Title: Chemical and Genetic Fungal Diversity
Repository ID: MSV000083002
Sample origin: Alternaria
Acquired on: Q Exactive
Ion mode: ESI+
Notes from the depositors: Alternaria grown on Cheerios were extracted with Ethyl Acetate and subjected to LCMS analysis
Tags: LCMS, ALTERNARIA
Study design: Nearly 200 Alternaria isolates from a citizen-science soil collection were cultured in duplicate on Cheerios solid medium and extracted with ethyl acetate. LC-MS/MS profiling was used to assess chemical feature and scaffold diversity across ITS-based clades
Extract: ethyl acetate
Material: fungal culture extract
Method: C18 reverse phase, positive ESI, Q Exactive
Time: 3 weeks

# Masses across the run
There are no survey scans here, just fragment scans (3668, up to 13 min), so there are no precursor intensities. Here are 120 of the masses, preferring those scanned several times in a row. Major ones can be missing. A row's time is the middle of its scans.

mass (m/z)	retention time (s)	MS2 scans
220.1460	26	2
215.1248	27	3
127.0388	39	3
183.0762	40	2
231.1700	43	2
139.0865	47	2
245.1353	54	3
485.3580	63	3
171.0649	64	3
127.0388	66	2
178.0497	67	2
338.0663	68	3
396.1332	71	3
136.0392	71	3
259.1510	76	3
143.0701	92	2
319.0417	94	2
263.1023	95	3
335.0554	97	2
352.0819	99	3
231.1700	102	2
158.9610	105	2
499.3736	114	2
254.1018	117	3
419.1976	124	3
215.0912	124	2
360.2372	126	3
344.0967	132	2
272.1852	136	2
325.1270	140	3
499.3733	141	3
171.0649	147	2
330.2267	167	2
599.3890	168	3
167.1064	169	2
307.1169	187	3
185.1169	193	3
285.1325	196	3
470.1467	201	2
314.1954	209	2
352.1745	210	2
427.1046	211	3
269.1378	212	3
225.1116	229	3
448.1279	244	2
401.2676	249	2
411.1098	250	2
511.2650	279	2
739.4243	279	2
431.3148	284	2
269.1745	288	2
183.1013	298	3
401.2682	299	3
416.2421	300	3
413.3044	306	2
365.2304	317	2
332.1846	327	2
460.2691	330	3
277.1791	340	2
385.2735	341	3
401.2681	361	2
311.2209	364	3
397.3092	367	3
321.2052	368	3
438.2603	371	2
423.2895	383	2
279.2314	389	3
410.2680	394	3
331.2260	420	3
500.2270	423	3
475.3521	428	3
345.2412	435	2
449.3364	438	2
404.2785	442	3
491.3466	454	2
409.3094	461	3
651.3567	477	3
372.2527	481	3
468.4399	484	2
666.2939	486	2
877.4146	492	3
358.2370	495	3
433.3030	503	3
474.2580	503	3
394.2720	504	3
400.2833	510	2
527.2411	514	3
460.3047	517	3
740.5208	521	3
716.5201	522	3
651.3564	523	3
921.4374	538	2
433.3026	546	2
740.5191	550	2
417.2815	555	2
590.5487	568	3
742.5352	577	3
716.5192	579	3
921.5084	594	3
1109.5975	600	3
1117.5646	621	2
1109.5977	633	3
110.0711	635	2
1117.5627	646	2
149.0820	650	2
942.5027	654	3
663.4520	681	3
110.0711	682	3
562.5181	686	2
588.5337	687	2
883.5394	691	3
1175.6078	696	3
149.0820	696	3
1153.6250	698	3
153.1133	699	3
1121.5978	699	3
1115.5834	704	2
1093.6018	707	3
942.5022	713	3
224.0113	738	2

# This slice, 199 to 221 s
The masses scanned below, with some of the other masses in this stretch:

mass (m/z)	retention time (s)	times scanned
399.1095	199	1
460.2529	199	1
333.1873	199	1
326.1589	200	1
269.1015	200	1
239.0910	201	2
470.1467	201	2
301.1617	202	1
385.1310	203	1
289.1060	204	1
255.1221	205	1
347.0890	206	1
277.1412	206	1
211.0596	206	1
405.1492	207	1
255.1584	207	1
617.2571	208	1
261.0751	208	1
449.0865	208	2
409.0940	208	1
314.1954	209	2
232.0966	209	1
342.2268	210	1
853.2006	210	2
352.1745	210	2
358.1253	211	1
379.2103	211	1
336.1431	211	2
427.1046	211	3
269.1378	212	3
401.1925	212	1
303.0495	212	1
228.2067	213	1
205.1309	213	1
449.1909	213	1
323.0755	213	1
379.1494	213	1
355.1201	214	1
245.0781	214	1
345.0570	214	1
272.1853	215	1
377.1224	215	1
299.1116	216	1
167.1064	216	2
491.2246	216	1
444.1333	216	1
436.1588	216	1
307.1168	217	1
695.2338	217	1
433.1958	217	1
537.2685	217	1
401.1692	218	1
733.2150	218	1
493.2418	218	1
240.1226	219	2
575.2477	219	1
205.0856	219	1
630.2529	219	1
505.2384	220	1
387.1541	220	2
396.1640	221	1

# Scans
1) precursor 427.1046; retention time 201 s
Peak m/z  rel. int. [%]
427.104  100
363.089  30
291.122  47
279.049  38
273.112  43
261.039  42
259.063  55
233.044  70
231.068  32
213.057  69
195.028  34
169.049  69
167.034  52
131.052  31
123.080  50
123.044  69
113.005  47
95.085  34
Composition C19H23O9S+; not identified further.
Peak formulas, by exact mass:
- m/z 95.085 C7H11+
- m/z 113.005 C5H5OS+
- m/z 123.044 C7H7O2+
- m/z 123.080 C8H11O+
- m/z 131.052 C6H11OS+
- m/z 167.034 C8H7O4+
- m/z 169.049 C8H9O4+
- m/z 195.028 C9H7O5+
- m/z 213.057 C10H13O3S+
- m/z 231.068 C10H15O4S+
- m/z 233.044 C12H9O5+
- m/z 259.063 C11H15O5S+
- m/z 261.039 C13H9O6+
- m/z 273.112 C16H17O4+
- m/z 279.049 C13H11O7+
- m/z 291.122 C16H19O5+
- m/z 363.089 C18H19O6S+
- m/z 427.104 C19H23O9S+ precursor

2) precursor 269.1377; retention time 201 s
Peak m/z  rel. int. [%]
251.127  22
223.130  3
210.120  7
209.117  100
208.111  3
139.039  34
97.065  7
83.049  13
Composition C14H21O5+; not identified further.
Peak formulas, by exact mass:
- m/z 83.049 C5H7O+
- m/z 97.065 C6H9O+
- m/z 139.039 C7H7O3+
- m/z 209.117 C12H17O3+
- m/z 251.127 C14H19O4+

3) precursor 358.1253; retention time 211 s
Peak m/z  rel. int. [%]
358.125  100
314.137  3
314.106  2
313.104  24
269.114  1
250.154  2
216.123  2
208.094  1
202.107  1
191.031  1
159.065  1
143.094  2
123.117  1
C17H21NNaO6+; most likely C17H21NO6 as [M+Na]+. No structure assigned.
Peak formulas, by exact mass:
- m/z 123.117 C9H15+
- m/z 191.031 C8H8NaO4+
- m/z 202.107 C9H16NO4+
- m/z 208.094 C9H15NNaO3+
- m/z 216.123 C10H18NO4+
- m/z 269.114 C15H18NaO3+
- m/z 313.104 C16H18NaO5+
- m/z 314.137 C16H21NNaO4+
- m/z 358.125 C17H21NNaO6+ precursor

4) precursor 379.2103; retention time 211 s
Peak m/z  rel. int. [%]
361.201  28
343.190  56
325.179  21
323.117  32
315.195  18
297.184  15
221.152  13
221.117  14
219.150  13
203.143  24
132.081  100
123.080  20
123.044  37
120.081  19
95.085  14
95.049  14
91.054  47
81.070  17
Precursor loses 2 H2O to 343.190, 3 H2O to 325.179, CH2O2 + H2O to 315.195. Fragments with one fitting formula: 132.081 C9H10N+, 123.080 C8H11O+, 123.044 C7H7O2+, 120.081 C8H10N+, 95.085 C7H11+, 95.049 C6H7O+, 91.054 C7H7+, 81.070 C6H9+. Commonly read as 120.081 (phenylalanine immonium), 91.054 (benzyl or tropylium), though other structures fit. No formula scored well. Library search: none.

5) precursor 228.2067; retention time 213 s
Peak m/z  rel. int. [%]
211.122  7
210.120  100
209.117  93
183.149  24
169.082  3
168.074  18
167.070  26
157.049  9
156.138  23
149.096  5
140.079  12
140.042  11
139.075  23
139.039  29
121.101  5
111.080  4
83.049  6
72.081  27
Composition C12H26N3O+; not identified further. This scan alone may not settle the call. Much of the strong signal is not assigned to this ion.

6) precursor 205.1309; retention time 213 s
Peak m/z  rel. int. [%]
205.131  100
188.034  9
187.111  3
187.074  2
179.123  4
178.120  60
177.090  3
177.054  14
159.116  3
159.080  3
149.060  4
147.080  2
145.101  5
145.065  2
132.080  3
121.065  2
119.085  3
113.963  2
Ion formula probably C10H18N2NaO+. This scan alone may not settle the call.
Peak formulas, by exact mass:
- m/z 119.085 C9H11+
- m/z 132.080 C9H10N+
- m/z 178.120 C9H17NNaO+
- m/z 205.131 C10H18N2NaO+ precursor

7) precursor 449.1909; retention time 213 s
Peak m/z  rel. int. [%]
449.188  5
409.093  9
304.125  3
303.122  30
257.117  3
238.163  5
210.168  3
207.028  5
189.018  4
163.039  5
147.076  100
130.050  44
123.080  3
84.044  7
C22H29N2O8+; most likely C22H28N2O8 as [M+H]+. No structure assigned. Likely class: Carboxylic acids and derivatives.
Peak formulas, by exact mass:
- m/z 84.044 C4H6NO+
- m/z 130.050 C5H8NO3+
- m/z 147.076 C5H11N2O3+
- m/z 163.039 C9H7O3+
- m/z 207.028 C10H7O5+
- m/z 303.122 C17H19O5+
- m/z 449.188 C22H29N2O8+ precursor

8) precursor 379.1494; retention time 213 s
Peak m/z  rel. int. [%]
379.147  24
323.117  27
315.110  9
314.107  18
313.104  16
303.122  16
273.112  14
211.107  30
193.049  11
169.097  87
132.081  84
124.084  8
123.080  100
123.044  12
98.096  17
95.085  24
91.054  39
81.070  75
Tentative formulas, best first: C18H23N2O7+, score 0.59. Top candidate: [M+H]+ of C18H22N2O7. Under C18H23N2O7+: peaks explained: 303.122 C17H19O5+, 273.112 C16H17O4+, 211.107 C10H15N2O3+, 193.049 C10H9O4+, 169.097 C8H13N2O2+, 132.081 C9H10N+, 123.080 C8H11O+, 123.044 C7H7O2+, 98.096 C6H12N+, 95.085 C7H11+, 91.054 C7H7+, 81.070 C6H9+. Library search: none.

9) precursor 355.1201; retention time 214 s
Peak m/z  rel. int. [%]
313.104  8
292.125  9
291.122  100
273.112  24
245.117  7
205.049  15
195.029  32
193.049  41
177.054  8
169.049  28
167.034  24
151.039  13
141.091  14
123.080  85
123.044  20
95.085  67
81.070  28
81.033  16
Likely calcium adduct ion: CaC11H27N2O6S+.

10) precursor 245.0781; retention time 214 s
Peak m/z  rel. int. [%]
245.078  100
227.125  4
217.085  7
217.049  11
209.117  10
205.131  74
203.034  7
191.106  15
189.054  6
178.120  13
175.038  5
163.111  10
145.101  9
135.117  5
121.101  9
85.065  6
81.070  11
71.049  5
Ion formula probably C12H14NaO4+.

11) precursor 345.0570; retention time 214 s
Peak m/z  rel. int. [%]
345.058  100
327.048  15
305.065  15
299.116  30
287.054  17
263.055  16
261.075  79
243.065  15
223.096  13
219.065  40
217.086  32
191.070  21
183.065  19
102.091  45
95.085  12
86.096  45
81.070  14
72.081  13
Fragments with one fitting formula: 102.091 C5H12NO+, 95.085 C7H11+, 86.096 C5H12N+, 81.070 C6H9+, 72.081 C4H10N+. Commonly read as 86.096 (leucine or isoleucine immonium), though other structures fit. No formula scored well. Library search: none.

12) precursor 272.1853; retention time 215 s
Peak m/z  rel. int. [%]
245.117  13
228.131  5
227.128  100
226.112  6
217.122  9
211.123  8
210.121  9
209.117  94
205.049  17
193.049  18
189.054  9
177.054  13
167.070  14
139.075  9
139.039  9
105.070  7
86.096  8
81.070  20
C14H26NO4+; most likely C14H22O4 as [M+NH4]+. No structure assigned. This scan alone may not settle the call.
Peak formulas, by exact mass:
- m/z 81.070 C6H9+
- m/z 105.070 C8H9+
- m/z 139.039 C7H7O3+
- m/z 139.075 C8H11O2+
- m/z 209.117 C12H17O3+
- m/z 227.128 C12H19O4+

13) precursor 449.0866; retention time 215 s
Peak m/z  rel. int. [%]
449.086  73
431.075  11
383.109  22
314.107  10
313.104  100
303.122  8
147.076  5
Tentatively Cyclosulfoxicurvularin, CC1CCCC2C(C(=O)c3c(O)cc(O)cc3CC(=O)O1)C(O)(C(=O)O)C[S+]2[O-] (C19H22O9S, [M+Na]+).
Chance of each structure for C19H22O9S [M+Na]+:
- 66% Cyclosulfoxicurvularin, CC1CCCC2C(C(=O)c3c(O)cc(O)cc3CC(=O)O1)C(O)(C(=O)O)C[S+]2[O-]
- 3% CC1CCCC(S(=O)CC(=O)C(=O)O)CC(=O)c2c(O)cc(O)cc2CC(=O)O1 (in silico)
- 31% something else
Peak formulas, by exact mass:
- m/z 303.122 C17H19O5+
- m/z 313.104 C16H18NaO5+
- m/z 383.109 C19H20NaO7+
- m/z 431.075 C19H20NaO8S+
- m/z 449.086 C19H22NaO9S+ precursor

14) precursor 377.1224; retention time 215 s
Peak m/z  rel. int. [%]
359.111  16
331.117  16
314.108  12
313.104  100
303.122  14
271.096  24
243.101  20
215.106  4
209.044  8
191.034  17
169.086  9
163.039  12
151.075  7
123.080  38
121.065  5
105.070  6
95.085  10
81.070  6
C19H21O8+; most likely C19H20O8 as [M+H]+. No structure assigned.
Peak formulas, by exact mass:
- m/z 81.070 C6H9+
- m/z 95.085 C7H11+
- m/z 105.070 C8H9+
- m/z 121.065 C8H9O+
- m/z 123.080 C8H11O+
- m/z 151.075 C9H11O2+
- m/z 163.039 C9H7O3+
- m/z 169.086 C9H13O3+
- m/z 191.034 C10H7O4+
- m/z 209.044 C10H9O5+
- m/z 215.106 C14H15O2+
- m/z 243.101 C15H15O3+
- m/z 271.096 C16H15O4+
- m/z 303.122 C17H19O5+
- m/z 331.117 C18H19O6+
- m/z 359.111 C19H19O7+

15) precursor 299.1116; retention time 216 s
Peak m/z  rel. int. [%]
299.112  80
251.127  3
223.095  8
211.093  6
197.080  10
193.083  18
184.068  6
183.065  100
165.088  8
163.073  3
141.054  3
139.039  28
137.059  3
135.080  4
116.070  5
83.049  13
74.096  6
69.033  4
Ion formula probably C14H19O7+.
Peak formulas, by exact mass:
- m/z 83.049 C5H7O+
- m/z 135.080 C9H11O+
- m/z 139.039 C7H7O3+
- m/z 183.065 C9H11O4+
- m/z 197.080 C10H13O4+
- m/z 299.112 C14H19O7+ precursor

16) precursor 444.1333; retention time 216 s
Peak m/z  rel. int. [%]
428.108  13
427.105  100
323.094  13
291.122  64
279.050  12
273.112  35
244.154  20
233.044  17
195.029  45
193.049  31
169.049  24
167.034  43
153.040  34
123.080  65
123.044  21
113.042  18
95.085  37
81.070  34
C19H26NO9S+; most likely C19H22O9S as [M+NH4]+. No structure assigned. Likely class: Macrolides and analogues.
Peak formulas, by exact mass:
- m/z 81.070 C6H9+
- m/z 95.085 C7H11+
- m/z 113.042 C6H9S+
- m/z 123.044 C7H7O2+
- m/z 123.080 C8H11O+
- m/z 167.034 C8H7O4+
- m/z 169.049 C8H9O4+
- m/z 193.049 C10H9O4+
- m/z 195.029 C9H7O5+
- m/z 233.044 C12H9O5+
- m/z 244.154 C12H22NO4+
- m/z 273.112 C16H17O4+
- m/z 279.050 C13H11O7+
- m/z 291.122 C16H19O5+
- m/z 323.094 C16H19O5S+
- m/z 427.105 C19H23O9S+

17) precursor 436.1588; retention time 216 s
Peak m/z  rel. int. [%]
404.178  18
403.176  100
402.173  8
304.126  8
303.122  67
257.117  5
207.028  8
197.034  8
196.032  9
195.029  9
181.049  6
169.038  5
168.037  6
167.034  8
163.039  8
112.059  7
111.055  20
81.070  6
Fragments with one fitting formula: 111.055 C5H7N2O+, 81.070 C6H9+. No formula scored well. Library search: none.

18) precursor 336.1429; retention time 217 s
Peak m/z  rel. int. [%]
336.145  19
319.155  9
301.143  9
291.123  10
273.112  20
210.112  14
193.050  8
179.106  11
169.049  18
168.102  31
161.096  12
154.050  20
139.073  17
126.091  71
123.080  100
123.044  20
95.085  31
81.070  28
Elutes with scan 3, and the two masses fit one molecule, C17H21NO6, as [M+Na]+ there and [M+H]+ here. The ion is then C17H22NO6+.
Chance of each structure for C17H21NO6 [M+H]+:
- 22% CC1CCCC(NC=O)CC(=O)c2c(O)cc(O)cc2CC(=O)O1 (in silico)
- 78% something else
Peak formulas, by exact mass:
- m/z 81.070 C6H9+
- m/z 95.085 C7H11+
- m/z 123.044 C7H7O2+
- m/z 123.080 C8H11O+
- m/z 126.091 C7H12NO+
- m/z 154.050 C7H8NO3+
- m/z 161.096 C11H13O+
- m/z 168.102 C9H14NO2+
- m/z 169.049 C8H9O4+
- m/z 179.106 C11H15O2+
- m/z 193.050 C10H9O4+
- m/z 210.112 C11H16NO3+
- m/z 273.112 C16H17O4+
- m/z 291.123 C16H19O5+
- m/z 336.145 C17H22NO6+ precursor

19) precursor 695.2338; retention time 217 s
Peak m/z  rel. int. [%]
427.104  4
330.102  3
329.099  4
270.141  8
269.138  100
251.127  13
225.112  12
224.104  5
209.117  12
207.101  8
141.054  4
Tentative formulas, best first: C24H43N2O21+, score 0.31. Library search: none.

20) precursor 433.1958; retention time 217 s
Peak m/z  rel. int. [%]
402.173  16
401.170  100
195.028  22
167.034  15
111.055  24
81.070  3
C22H29N2O7+; most likely C22H28N2O7 as [M+H]+. No structure assigned.
Peak formulas, by exact mass:
- m/z 111.055 C5H7N2O+
- m/z 167.034 C8H7O4+
- m/z 195.028 C9H7O5+
- m/z 401.170 C21H25N2O6+

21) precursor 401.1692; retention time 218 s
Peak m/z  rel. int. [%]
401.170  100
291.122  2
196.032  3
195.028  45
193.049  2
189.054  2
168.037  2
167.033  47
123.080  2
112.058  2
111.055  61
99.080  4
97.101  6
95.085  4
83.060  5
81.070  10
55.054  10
C21H25N2O6+; most likely C21H24N2O6 as [M+H]+. No structure assigned. This scan alone may not settle the call.
Peak formulas, by exact mass:
- m/z 55.054 C4H7+
- m/z 81.070 C6H9+
- m/z 83.060 C4H7N2+
- m/z 95.085 C7H11+
- m/z 97.101 C7H13+
- m/z 99.080 C6H11O+
- m/z 111.055 C5H7N2O+
- m/z 167.033 C8H7O4+
- m/z 195.028 C9H7O5+
- m/z 401.170 C21H25N2O6+ precursor

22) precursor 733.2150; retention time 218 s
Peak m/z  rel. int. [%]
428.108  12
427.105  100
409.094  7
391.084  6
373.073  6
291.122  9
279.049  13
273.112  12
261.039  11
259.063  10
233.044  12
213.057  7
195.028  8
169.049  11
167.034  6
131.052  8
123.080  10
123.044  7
Fragments with one fitting formula: 169.049 C8H9O4+, 123.080 C8H11O+, 123.044 C7H7O2+. No formula scored well. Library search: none.

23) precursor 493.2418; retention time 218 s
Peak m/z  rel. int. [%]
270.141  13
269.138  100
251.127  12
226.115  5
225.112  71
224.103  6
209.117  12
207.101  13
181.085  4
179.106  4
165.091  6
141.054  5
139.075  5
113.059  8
Ion formula probably C26H37O9+.
Peak formulas, by exact mass:
- m/z 113.059 C6H9O2+
- m/z 139.075 C8H11O2+
- m/z 141.054 C7H9O3+
- m/z 165.091 C10H13O2+
- m/z 179.106 C11H15O2+
- m/z 207.101 C12H15O3+
- m/z 209.117 C12H17O3+
- m/z 225.112 C12H17O4+
- m/z 251.127 C14H19O4+
- m/z 269.138 C14H21O5+

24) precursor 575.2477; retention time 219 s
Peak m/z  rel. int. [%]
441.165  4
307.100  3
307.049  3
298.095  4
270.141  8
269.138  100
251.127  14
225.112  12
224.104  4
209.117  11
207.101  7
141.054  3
Ion formula probably C30H39O11+.
Peak formulas, by exact mass:
- m/z 207.101 C12H15O3+
- m/z 209.117 C12H17O3+
- m/z 225.112 C12H17O4+
- m/z 251.127 C14H19O4+
- m/z 269.138 C14H21O5+

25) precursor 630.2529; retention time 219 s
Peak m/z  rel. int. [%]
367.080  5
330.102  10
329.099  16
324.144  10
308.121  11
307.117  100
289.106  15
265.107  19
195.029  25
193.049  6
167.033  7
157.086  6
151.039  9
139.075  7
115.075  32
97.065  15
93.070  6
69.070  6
Ion formula probably C32H40NO12+. Another ion of the same compound would help confirm this.
Peak formulas, by exact mass:
- m/z 69.070 C5H9+
- m/z 93.070 C7H9+
- m/z 97.065 C6H9O+
- m/z 115.075 C6H11O2+
- m/z 139.075 C8H11O2+
- m/z 151.039 C8H7O3+
- m/z 157.086 C8H13O3+
- m/z 167.033 C8H7O4+
- m/z 193.049 C10H9O4+
- m/z 195.029 C9H7O5+
- m/z 265.107 C14H17O5+
- m/z 289.106 C16H17O5+
- m/z 307.117 C16H19O6+
- m/z 324.144 C16H22NO6+
- m/z 330.102 C10H20NO11+
- m/z 367.080 C20H15O7+

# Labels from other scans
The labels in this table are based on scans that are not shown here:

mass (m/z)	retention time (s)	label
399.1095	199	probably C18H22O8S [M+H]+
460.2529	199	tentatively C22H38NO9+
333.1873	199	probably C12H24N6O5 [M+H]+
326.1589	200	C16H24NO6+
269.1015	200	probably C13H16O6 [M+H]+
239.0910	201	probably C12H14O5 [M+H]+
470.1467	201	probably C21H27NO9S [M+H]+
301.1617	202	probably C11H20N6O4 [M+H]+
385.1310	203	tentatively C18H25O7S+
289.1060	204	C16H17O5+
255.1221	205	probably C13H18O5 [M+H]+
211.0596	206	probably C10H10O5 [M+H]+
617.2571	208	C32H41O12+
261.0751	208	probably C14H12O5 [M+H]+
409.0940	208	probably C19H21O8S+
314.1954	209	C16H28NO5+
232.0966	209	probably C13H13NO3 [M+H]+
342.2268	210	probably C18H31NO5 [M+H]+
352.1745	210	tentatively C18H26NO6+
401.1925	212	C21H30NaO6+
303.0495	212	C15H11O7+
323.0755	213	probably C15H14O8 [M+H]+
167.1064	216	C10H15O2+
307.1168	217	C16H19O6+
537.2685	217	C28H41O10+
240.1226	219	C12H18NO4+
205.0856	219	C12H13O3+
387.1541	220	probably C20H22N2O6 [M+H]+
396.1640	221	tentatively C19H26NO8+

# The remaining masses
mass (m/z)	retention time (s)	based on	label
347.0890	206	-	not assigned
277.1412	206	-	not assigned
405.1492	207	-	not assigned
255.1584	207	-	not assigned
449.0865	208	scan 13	tentatively Cyclosulfoxicurvularin, C19H22O9S [M+Na]+
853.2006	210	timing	probably [2M+H]+ of the molecule that gives 449.0865 (tentatively Cyclosulfoxicurvularin)
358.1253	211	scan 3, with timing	probably [M+Na]+ of the molecule that gives 336.1431 (C17H21NO6)
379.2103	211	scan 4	not assigned
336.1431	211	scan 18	probably C17H21NO6 [M+H]+
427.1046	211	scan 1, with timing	probably [M+H]+ of the molecule that gives 449.0865 (tentatively Cyclosulfoxicurvularin)
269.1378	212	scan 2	C14H21O5+
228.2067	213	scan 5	probably C12H26N3O+ (the spectrum may be mixed)
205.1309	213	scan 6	tentatively C10H18N2NaO+
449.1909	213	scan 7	probably C22H28N2O8 [M+H]+
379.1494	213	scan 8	not assigned
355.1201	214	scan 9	probably a calcium adduct ion
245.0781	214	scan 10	tentatively C12H14NaO4+
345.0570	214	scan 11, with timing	probably [M+Na]+ of the molecule that gives 323.0755 (C15H14O8)
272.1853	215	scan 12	probably C14H22O4 [M+NH4]+
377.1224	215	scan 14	probably C19H20O8 [M+H]+
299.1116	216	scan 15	tentatively C14H19O7+
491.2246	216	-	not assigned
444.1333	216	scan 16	probably C19H22O9S [M+NH4]+
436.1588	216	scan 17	not assigned
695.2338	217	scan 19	not assigned
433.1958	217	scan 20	probably C22H28N2O7 [M+H]+
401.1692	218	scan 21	probably C21H24N2O6 [M+H]+
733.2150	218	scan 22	not assigned
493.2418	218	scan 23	tentatively C26H37O9+
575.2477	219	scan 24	tentatively C30H39O11+
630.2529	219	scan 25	tentatively C32H40NO12+
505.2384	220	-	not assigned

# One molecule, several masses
- At 208 s, 3 masses probably come from one molecule, tentatively Cyclosulfoxicurvularin (C19H22O9S): 449.0865 [M+Na]+, 427.1046 [M+H]+ and 853.2006 [2M+H]+.
- At 211 s, 2 masses probably come from one molecule, C17H21NO6: 336.1431 [M+H]+ and 358.1253 [M+Na]+.
- At 213 s, 2 masses probably come from one molecule, C15H14O8: 323.0755 [M+H]+ and 345.0570 [M+Na]+.